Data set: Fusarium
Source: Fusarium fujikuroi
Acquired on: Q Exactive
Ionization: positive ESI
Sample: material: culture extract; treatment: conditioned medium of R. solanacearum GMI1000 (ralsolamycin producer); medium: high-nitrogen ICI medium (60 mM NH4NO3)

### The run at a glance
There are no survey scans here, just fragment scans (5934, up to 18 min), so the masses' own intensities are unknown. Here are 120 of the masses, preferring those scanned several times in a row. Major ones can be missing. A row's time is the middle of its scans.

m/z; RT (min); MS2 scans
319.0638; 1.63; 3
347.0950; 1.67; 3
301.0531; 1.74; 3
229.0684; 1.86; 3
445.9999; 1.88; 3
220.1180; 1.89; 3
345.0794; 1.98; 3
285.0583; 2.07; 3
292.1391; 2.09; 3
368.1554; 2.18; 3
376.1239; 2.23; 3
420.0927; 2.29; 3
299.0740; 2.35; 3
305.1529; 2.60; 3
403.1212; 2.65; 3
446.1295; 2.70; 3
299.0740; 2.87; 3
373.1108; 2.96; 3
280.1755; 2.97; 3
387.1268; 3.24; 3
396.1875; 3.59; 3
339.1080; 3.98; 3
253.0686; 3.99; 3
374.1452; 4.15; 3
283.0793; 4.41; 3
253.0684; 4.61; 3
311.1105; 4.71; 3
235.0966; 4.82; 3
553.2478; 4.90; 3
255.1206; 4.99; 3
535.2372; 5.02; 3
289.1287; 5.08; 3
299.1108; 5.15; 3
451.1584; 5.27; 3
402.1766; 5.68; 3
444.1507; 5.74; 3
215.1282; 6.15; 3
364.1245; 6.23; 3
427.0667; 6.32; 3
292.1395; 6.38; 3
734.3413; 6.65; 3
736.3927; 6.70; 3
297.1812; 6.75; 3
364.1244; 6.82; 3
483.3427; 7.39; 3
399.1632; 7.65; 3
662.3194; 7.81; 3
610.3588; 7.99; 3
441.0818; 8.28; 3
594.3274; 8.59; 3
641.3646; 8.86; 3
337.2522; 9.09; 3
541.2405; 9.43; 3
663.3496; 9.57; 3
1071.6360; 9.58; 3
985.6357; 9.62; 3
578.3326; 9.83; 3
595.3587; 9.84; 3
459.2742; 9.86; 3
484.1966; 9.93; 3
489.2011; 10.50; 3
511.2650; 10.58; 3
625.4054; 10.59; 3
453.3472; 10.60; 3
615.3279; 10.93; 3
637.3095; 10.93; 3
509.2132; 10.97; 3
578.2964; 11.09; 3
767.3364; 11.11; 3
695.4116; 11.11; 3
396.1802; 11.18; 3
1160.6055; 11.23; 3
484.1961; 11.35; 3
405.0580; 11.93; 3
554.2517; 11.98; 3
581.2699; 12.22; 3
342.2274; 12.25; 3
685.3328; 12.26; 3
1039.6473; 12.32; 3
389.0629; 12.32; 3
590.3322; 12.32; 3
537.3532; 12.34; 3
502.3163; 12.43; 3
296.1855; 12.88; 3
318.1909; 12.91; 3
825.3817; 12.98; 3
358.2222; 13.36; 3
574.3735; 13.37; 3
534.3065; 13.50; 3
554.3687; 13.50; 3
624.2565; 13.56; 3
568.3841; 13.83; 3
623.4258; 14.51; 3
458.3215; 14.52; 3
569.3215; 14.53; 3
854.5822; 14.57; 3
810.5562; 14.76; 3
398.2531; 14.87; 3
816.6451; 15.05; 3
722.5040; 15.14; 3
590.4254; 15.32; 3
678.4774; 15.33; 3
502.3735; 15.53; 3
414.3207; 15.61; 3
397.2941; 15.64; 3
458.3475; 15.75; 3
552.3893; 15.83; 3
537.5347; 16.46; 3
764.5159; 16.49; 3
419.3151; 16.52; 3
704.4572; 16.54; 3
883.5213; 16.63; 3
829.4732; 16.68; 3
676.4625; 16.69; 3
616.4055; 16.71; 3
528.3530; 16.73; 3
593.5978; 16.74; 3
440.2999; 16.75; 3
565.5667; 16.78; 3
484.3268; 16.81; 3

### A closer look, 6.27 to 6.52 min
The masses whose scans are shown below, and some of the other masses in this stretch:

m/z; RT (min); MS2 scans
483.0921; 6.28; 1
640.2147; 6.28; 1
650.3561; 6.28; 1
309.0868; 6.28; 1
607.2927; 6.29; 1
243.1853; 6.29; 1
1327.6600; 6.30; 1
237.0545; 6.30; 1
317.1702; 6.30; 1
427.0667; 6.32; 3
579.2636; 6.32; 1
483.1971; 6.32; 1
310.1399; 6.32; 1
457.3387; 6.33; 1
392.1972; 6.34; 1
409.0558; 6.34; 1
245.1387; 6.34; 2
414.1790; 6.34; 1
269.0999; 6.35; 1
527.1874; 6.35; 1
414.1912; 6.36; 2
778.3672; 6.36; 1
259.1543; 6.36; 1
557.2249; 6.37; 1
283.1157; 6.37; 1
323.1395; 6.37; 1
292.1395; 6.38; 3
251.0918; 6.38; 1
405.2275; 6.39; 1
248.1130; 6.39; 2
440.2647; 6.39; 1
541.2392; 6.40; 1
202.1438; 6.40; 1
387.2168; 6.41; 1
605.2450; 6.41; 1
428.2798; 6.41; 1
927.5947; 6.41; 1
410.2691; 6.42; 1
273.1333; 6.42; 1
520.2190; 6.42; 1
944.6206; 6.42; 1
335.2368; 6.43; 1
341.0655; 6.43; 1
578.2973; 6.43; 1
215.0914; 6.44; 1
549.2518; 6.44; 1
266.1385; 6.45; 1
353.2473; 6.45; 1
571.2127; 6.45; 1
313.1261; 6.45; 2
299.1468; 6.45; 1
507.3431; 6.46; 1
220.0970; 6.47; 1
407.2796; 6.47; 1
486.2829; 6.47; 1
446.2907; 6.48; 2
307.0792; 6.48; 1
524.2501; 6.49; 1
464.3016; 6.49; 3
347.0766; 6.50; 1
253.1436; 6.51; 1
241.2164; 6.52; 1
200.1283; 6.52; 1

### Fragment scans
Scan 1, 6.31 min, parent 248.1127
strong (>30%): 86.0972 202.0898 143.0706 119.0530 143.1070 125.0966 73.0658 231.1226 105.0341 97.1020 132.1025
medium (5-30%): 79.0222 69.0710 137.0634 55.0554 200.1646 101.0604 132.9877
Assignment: By mass alone: 143.1070 C8H15O2+, 132.1025 C6H14NO2+, 101.0604 C5H9O2+, 97.1020 C7H13+, 86.0972 C5H12N+. Possible markers: 86.0972 (leucine or isoleucine immonium). No formula scored well. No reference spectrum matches.

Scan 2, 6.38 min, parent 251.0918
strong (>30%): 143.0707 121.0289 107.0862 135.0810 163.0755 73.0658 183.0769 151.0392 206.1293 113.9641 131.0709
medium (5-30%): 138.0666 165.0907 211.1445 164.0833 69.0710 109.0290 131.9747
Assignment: By mass alone: 135.0810 C9H11O+, 131.0709 C6H11O3+, 109.0290 C6H5O2+, 107.0862 C8H11+. No formula scored well. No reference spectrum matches.

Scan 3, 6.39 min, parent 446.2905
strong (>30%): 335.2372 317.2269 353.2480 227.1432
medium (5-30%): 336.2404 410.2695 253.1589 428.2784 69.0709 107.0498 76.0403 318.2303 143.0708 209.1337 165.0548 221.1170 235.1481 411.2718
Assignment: The ion is C26H40NO5+.
Peak formulas, by exact mass:
  m/z 410.2695 C26H36NO3+ (loss of 2 H2O)
  m/z 353.2480 C24H33O2+ (loss of C2H7NO3)
  m/z 335.2372 C24H31O+
  m/z 317.2269 C24H29+
  m/z 253.1589 C18H21O+ (loss of C8H19NO4)
  m/z 235.1481 C18H19+
  m/z 227.1432 C16H19O+
  m/z 221.1170 C13H17O3+
  m/z 209.1337 C16H17+
  m/z 165.0548 C9H9O3+
  m/z 107.0498 C7H7O+
  m/z 76.0403 C2H6NO2+
  m/z 69.0709 C5H9+

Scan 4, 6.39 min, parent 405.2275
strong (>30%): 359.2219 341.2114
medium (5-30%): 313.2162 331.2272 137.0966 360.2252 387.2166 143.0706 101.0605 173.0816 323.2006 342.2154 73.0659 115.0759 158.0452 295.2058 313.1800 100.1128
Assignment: Formula C23H32O6 ([M+H]+), rings plus double bonds: 8. No structure assigned.
Peak formulas, by exact mass:
  m/z 387.2166 C23H31O5+ (loss of H2O)
  m/z 359.2219 C22H31O4+ (loss of CH2O2)
  m/z 341.2114 C22H29O3+ (loss of CH2O2 + H2O)
  m/z 331.2272 C21H31O3+ (loss of C2H2O3)
  m/z 323.2006 C22H27O2+
  m/z 313.2162 C21H29O2+ (loss of C2H4O4)
  m/z 313.1800 C20H25O3+ (loss of C3H8O3)
  m/z 295.2058 C21H27O+ (loss of C2H6O5)
  m/z 173.0816 C8H13O4+
  m/z 137.0966 C9H13O+
  m/z 115.0759 C6H11O2+
  m/z 101.0605 C5H9O2+
  m/z 73.0659 C4H9O+

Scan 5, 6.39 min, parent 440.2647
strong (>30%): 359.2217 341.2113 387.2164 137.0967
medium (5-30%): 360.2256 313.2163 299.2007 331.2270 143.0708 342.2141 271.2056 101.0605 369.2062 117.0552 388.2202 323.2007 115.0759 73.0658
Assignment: Formula candidates: C23H38NO7+ 0.51. Under C23H38NO7+: peaks explained: 387.2164 C23H31O5+, 369.2062 C23H29O4+, 359.2217 C22H31O4+, 341.2113 C22H29O3+, 331.2270 C21H31O3+, 323.2007 C22H27O2+, 313.2163 C21H29O2+, 299.2007 C20H27O2+, 271.2056 C19H27O+, 137.0967 C9H13O+, 117.0552 C5H9O3+, 115.0759 C6H11O2+, 101.0605 C5H9O2+, 73.0658 C4H9O+. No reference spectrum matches.

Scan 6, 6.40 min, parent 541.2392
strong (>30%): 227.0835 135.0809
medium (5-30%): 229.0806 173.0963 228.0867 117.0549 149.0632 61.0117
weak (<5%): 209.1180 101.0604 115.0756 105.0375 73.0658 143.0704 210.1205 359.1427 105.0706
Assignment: By mass alone: 135.0809 C9H11O+, 117.0549 C5H9O3+. Formula candidates: C26H41N2O6S2+ 0.12. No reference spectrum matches.

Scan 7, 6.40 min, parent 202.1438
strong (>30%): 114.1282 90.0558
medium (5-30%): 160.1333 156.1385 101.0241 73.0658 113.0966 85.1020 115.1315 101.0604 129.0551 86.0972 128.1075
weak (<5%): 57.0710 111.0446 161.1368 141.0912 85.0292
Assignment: Ion C10H20NO3+, likely [M+H]+ of C10H19NO3; structure open.
Peak formulas, by exact mass:
  m/z 160.1333 C8H18NO2+ (loss of C2H2O)
  m/z 156.1385 C9H18NO+ (loss of CH2O2)
  m/z 129.0551 C6H9O3+ (loss of C4H11N)
  m/z 128.1075 C7H14NO+ (loss of C3H6O2)
  m/z 114.1282 C7H16N+ (loss of C3H4O3)
  m/z 113.0966 C7H13O+ (loss of C3H7NO2)
  m/z 101.0604 C5H9O2+ (loss of C5H11NO)
  m/z 101.0241 C4H5O3+ (loss of C6H15N)
  m/z 90.0558 C3H8NO2+ (loss of C7H12O)
  m/z 86.0972 C5H12N+ (loss of C5H8O3)
  m/z 85.1020 C6H13+ (loss of C4H7NO3)
  m/z 73.0658 C4H9O+ (loss of C6H11NO2)
Structure candidates for C10H19NO3 [M+H]+, most likely first:
  N-Acetylaminooctanoic acid, CCCCCCC(NC(C)=O)C(=O)O, p=0.42
  other, p=0.58

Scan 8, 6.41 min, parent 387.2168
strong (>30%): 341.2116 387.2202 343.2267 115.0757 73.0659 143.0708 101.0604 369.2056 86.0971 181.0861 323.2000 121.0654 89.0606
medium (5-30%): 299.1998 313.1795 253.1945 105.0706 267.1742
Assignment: Elutes with scan 4, and the two masses fit one molecule, C23H32O6, as [M+H]+ there and [M+H-H2O]+ here. From this scan alone: Precursor loses CH2O2 to 341.2116. By mass alone: 121.0654 C8H9O+, 115.0757 C6H11O2+, 105.0706 C8H9+, 101.0604 C5H9O2+, 89.0606 C4H9O2+, 86.0971 C5H12N+. Possible markers: 89.0606 (polyethylene glycol unit), 86.0971 (leucine or isoleucine immonium). No formula scored well. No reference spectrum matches.

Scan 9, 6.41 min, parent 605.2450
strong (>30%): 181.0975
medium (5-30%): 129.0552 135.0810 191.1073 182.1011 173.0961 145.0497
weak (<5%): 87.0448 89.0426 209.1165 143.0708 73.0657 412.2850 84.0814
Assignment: By mass alone: 135.0810 C9H11O+, 129.0552 C6H9O3+. No formula scored well. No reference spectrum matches.

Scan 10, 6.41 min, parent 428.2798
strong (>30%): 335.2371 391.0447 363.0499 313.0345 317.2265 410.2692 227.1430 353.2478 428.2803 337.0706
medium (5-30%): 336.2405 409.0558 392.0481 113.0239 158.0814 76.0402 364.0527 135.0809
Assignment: Tentatively 7-oxo-glycodeoxycholate, CC(CCC(=O)NCC(=O)O)C1CCC2C3C(=O)CC4CC(O)CCC4(C)C3CC(O)C12C or a related isomer (C26H41NO6, [M+H-2H2O]+).

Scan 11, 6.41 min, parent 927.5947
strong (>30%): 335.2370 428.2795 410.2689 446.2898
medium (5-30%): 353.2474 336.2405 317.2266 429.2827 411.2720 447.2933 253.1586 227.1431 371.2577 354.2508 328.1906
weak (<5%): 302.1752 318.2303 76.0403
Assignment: Comes out with scan 10, and the two masses fit one molecule, C26H41NO6, as [M+H-2H2O]+ there and [2M+H]+ here. That would make the ion C52H83N2O12+.
Peak formulas, by exact mass:
  m/z 446.2898 C26H40NO5+
  m/z 428.2795 C26H38NO4+
  m/z 410.2689 C26H36NO3+
  m/z 371.2577 C24H35O3+
  m/z 353.2474 C24H33O2+
  m/z 335.2370 C24H31O+
  m/z 328.1906 C20H26NO3+
  m/z 317.2266 C24H29+
  m/z 302.1752 C18H24NO3+
  m/z 253.1586 C18H21O+
  m/z 227.1431 C16H19O+

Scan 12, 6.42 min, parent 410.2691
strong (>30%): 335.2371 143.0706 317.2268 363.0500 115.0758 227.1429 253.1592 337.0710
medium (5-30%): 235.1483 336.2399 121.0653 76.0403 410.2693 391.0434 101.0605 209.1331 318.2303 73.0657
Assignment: Best ion formula, uncertain: C26H36NO3+. Another ion of the same compound would help confirm this.
Peak formulas, by exact mass:
  m/z 410.2693 C26H36NO3+ (precursor)
  m/z 335.2371 C24H31O+ (loss of C2H5NO2)
  m/z 317.2268 C24H29+ (loss of C2H7NO3)
  m/z 253.1592 C18H21O+ (loss of C8H15NO2)
  m/z 235.1483 C18H19+ (loss of C8H17NO3)
  m/z 227.1429 C16H19O+ (loss of C10H17NO2)
  m/z 209.1331 C16H17+
  m/z 121.0653 C8H9O+
  m/z 115.0758 C6H11O2+
  m/z 101.0605 C5H9O2+
  m/z 76.0403 C2H6NO2+
  m/z 73.0657 C4H9O+

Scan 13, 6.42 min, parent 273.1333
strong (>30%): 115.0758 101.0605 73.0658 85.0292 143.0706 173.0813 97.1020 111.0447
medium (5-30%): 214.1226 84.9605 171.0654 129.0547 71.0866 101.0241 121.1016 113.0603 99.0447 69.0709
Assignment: Precursor loses C6H8O6 to 97.1020. By mass alone: 121.1016 C9H13+, 115.0758 C6H11O2+, 113.0603 C6H9O2+, 111.0447 C6H7O2+, 101.0605 C5H9O2+, 101.0241 C4H5O3+, 99.0447 C5H7O2+, 97.1020 C7H13+, 85.0292 C4H5O2+. No formula scored well. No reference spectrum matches.

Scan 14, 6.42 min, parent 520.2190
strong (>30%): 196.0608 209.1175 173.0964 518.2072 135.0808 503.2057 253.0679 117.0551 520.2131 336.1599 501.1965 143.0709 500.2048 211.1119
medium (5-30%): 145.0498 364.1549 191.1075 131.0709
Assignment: By mass alone: 135.0808 C9H11O+, 131.0709 C6H11O3+, 117.0551 C5H9O3+. No formula scored well. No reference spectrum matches.

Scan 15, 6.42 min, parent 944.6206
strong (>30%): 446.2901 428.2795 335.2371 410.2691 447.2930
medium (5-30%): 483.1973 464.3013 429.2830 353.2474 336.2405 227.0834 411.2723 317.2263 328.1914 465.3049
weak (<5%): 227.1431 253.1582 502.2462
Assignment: Elutes with scan 10, and the two masses fit one molecule, C26H41NO6, as [M+H-2H2O]+ there and [2M+NH4]+ here. The ion is then C52H86N3O12+.
Peak formulas, by exact mass:
  m/z 464.3013 C26H42NO6+
  m/z 446.2901 C26H40NO5+
  m/z 428.2795 C26H38NO4+
  m/z 410.2691 C26H36NO3+
  m/z 335.2371 C24H31O+
  m/z 328.1914 C20H26NO3+
  m/z 317.2263 C24H29+

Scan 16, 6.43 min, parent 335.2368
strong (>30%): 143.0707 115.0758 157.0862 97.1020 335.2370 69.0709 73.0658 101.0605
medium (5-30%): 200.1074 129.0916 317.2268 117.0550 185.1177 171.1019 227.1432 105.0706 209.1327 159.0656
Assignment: Best ion formula, uncertain: C24H31O+. May be an in-source fragment. Much of the strong signal is not assigned to this ion.

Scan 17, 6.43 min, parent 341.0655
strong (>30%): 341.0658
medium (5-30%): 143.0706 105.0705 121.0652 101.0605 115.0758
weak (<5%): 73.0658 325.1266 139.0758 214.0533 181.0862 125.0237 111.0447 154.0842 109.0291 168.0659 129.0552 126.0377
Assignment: By mass alone: 129.0552 C6H9O3+, 125.0237 C6H5O3+, 121.0652 C8H9O+, 115.0758 C6H11O2+, 111.0447 C6H7O2+, 109.0291 C6H5O2+, 105.0705 C8H9+, 101.0605 C5H9O2+. No formula scored well. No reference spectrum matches.

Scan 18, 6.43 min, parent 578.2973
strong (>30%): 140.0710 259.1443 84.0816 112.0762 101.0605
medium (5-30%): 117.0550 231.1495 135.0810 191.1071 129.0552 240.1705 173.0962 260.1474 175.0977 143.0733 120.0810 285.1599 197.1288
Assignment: By mass alone: 140.0710 C7H10NO2+, 135.0810 C9H11O+, 129.0552 C6H9O3+, 120.0810 C8H10N+, 117.0550 C5H9O3+, 112.0762 C6H10NO+, 101.0605 C5H9O2+, 84.0816 C5H10N+. Possible markers: 84.0816 (lysine or pipecolate immonium). No formula scored well. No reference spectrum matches.

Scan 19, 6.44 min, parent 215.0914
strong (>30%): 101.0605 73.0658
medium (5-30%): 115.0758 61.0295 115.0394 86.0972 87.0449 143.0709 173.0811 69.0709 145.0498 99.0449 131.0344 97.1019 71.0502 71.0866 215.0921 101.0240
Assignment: By mass alone: 131.0344 C5H7O4+, 115.0758 C6H11O2+, 115.0394 C5H7O3+, 101.0605 C5H9O2+, 101.0240 C4H5O3+, 99.0449 C5H7O2+, 97.1019 C7H13+, 87.0449 C4H7O2+. No formula scored well. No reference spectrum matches.

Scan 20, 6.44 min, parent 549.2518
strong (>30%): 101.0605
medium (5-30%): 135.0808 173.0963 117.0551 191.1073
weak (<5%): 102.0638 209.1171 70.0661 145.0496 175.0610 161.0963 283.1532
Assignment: By mass alone: 135.0808 C9H11O+, 117.0551 C5H9O3+, 101.0605 C5H9O2+. Formula candidates: C29H41O8S+ 0.42; C25H41O13+ 0.16. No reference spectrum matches.

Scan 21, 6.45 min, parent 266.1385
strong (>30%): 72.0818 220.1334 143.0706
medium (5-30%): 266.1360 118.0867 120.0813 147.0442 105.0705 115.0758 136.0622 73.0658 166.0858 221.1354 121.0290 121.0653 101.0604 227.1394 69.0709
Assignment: The ion is C14H20NO4+.
Peak formulas, by exact mass:
  m/z 220.1334 C13H18NO2+ (loss of CH2O2)
  m/z 166.0858 C9H12NO2+ (loss of C5H8O2)
  m/z 147.0442 C9H7O2+ (loss of C5H13NO2)
  m/z 121.0653 C8H9O+ (loss of C6H11NO3)
  m/z 121.0290 C7H5O2+ (loss of C7H15NO2)
  m/z 120.0813 C8H10N+ (loss of C6H10O4)
  m/z 118.0867 C5H12NO2+ (loss of C9H8O2)
  m/z 115.0758 C6H11O2+ (loss of C8H9NO2)
  m/z 105.0705 C8H9+ (loss of C6H11NO4)
  m/z 101.0604 C5H9O2+ (loss of C9H11NO2)
  m/z 73.0658 C4H9O+ (loss of C10H11NO3)
  m/z 72.0818 C4H10N+ (loss of C10H10O4)
  m/z 69.0709 C5H9+ (loss of C9H11NO4)

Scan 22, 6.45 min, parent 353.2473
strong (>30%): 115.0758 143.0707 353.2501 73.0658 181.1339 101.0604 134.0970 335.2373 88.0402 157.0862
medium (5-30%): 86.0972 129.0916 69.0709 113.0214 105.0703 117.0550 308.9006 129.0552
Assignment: Precursor loses H2O to 335.2373. By mass alone: 134.0970 C9H12N+, 129.0916 C7H13O2+, 129.0552 C6H9O3+, 117.0550 C5H9O3+, 115.0758 C6H11O2+, 105.0703 C8H9+, 101.0604 C5H9O2+, 88.0402 C3H6NO2+, 86.0972 C5H12N+. Possible markers: 86.0972 (leucine or isoleucine immonium). No formula scored well. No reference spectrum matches.

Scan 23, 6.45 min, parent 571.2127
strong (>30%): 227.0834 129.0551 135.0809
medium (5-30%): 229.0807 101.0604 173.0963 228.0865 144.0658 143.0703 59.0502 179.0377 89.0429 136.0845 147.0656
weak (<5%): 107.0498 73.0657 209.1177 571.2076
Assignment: By mass alone: 144.0658 C6H10NO3+, 135.0809 C9H11O+, 129.0551 C6H9O3+, 101.0604 C5H9O2+. No formula scored well. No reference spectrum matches.

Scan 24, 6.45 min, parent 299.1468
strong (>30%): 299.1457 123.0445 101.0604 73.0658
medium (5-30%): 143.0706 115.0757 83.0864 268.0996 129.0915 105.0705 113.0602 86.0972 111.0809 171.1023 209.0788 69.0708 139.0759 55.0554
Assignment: By mass alone: 171.1023 C9H15O3+, 129.0915 C7H13O2+, 115.0757 C6H11O2+, 113.0602 C6H9O2+, 111.0809 C7H11O+, 105.0705 C8H9+, 101.0604 C5H9O2+, 86.0972 C5H12N+, 83.0864 C6H11+. Possible markers: 86.0972 (leucine or isoleucine immonium). No formula scored well. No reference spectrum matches.

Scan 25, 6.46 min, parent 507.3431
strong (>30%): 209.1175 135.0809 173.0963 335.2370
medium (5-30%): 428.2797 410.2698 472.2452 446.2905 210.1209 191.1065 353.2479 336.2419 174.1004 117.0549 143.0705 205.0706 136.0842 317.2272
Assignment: By mass alone: 135.0809 C9H11O+, 117.0549 C5H9O3+. Formula candidates: C28H47N2O6+ 0.25. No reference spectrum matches.

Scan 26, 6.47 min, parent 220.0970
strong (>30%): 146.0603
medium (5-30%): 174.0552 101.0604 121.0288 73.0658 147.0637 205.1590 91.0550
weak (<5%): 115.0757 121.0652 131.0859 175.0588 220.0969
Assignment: Best ion formula, uncertain: C12H14NO3+.
Peak formulas, by exact mass:
  m/z 220.0969 C12H14NO3+ (precursor)
  m/z 174.0552 C10H8NO2+ (loss of C2H6O)
  m/z 146.0603 C9H8NO+ (loss of C3H6O2)
  m/z 121.0288 C7H5O2+ (loss of C5H9NO)
  m/z 115.0757 C6H11O2+ (loss of C6H3NO)
  m/z 101.0604 C5H9O2+ (loss of C7H5NO)
  m/z 91.0550 C7H7+ (loss of C5H7NO3)
  m/z 73.0658 C4H9O+ (loss of C8H5NO2)

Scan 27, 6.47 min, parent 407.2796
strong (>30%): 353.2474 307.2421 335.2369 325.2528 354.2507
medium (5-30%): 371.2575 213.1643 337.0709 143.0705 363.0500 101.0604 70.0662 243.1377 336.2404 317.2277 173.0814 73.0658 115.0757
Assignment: By mass alone: 115.0757 C6H11O2+, 101.0604 C5H9O2+. No formula scored well. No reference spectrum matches.

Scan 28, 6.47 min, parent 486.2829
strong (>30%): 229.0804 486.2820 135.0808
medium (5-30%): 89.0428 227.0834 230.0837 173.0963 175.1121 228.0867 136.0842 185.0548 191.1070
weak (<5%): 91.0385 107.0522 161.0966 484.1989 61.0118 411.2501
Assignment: Best ion formula, uncertain: C26H41NNaO6+. Another ion of the same compound would help confirm this.

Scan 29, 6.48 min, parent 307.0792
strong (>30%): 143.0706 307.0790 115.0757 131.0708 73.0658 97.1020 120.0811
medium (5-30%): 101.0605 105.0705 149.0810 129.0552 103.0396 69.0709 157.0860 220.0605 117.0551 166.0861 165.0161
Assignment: By mass alone: 131.0708 C6H11O3+, 129.0552 C6H9O3+, 120.0811 C8H10N+, 117.0551 C5H9O3+, 115.0757 C6H11O2+, 105.0705 C8H9+, 103.0396 C4H7O3+, 101.0605 C5H9O2+, 97.1020 C7H13+. Possible markers: 120.0811 (phenylalanine immonium). No formula scored well. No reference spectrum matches.

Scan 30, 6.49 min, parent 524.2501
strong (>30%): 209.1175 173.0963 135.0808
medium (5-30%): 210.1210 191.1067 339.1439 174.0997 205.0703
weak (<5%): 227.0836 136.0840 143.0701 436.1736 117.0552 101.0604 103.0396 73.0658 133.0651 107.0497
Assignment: Ion C26H38NO10+, likely [M+NH4]+ of C26H34O10; structure open.
Peak formulas, by exact mass:
  m/z 339.1439 C17H23O7+ (loss of C9H15NO3)
  m/z 209.1175 C12H17O3+
  m/z 191.1067 C12H15O2+
  m/z 173.0963 C12H13O+
  m/z 135.0808 C9H11O+

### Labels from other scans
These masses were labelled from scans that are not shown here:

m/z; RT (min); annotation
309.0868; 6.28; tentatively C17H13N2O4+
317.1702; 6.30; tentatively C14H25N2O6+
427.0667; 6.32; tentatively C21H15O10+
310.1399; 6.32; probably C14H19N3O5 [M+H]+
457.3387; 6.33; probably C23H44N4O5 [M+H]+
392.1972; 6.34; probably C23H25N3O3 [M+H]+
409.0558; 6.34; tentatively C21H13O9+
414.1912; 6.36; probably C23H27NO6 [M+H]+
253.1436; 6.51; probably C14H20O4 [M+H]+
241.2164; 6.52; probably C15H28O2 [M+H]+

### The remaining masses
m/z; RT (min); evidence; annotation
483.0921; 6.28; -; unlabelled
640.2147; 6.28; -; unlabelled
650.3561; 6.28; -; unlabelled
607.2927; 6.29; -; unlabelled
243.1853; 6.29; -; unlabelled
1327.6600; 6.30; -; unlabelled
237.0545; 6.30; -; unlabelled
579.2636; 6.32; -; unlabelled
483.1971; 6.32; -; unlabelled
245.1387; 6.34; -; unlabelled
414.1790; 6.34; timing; probably [M+Na]+ of the molecule that gives 392.1972 (C23H25N3O3)
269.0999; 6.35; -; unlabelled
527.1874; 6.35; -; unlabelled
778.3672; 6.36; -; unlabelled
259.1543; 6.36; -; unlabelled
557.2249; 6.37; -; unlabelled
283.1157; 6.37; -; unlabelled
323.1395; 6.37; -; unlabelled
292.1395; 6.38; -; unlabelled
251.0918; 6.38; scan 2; unlabelled
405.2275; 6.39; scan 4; probably C23H32O6 [M+H]+
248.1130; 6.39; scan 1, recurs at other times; unlabelled (perhaps background, or a peak's tail)
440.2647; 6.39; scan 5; unlabelled
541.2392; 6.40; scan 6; unlabelled
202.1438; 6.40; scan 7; probably C10H19NO3 [M+H]+
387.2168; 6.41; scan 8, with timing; probably [M+H-H2O]+ of the molecule that gives 405.2275 (C23H32O6)
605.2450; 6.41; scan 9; unlabelled
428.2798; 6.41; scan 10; tentatively 7-oxo-glycodeoxycholate or an isomer, C26H41NO6 [M+H-2H2O]+
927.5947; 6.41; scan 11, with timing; probably [2M+H]+ of the molecule that gives 428.2798 (tentatively 7-oxo-glycodeoxycholate or an isomer)
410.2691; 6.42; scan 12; tentatively C26H36NO3+
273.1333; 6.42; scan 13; unlabelled
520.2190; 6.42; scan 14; unlabelled
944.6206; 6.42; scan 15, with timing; probably [2M+NH4]+ of the molecule that gives 428.2798 (tentatively 7-oxo-glycodeoxycholate or an isomer)
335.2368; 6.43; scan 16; tentatively C24H31O+ (the spectrum may be mixed)
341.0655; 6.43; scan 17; unlabelled
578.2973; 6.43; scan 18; unlabelled
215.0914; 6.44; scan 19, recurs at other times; unlabelled (perhaps background, or a peak's tail)
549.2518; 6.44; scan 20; unlabelled
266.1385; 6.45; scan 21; C14H20NO4+
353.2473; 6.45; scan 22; unlabelled
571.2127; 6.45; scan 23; unlabelled
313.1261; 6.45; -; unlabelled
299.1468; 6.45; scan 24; unlabelled
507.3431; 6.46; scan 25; unlabelled
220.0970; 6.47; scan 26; tentatively C12H14NO3+
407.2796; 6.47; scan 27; unlabelled
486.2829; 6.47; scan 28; tentatively C26H41NNaO6+
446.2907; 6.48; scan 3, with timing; probably [M+H-H2O]+ of the molecule that gives 428.2798 (tentatively 7-oxo-glycodeoxycholate or an isomer)
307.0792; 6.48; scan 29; unlabelled
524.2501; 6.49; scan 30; probably C26H34O10 [M+NH4]+
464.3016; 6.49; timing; probably [M+H]+ of the molecule that gives 428.2798 (tentatively 7-oxo-glycodeoxycholate or an isomer)
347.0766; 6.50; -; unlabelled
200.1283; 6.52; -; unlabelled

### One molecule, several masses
- At 6.34 min, 2 masses probably come from one molecule, C23H25N3O3: 392.1972 [M+H]+ and 414.1790 [M+Na]+.
- At 6.39 min, 2 masses probably come from one molecule, C23H32O6: 405.2275 [M+H]+ and 387.2168 [M+H-H2O]+.
- At 6.41 min, 5 masses probably come from one molecule, tentatively 7-oxo-glycodeoxycholate or an isomer (C26H41NO6): 428.2798 [M+H-2H2O]+, 464.3016 [M+H]+, 446.2907 [M+H-H2O]+, 927.5947 [2M+H]+ and 944.6206 [2M+NH4]+.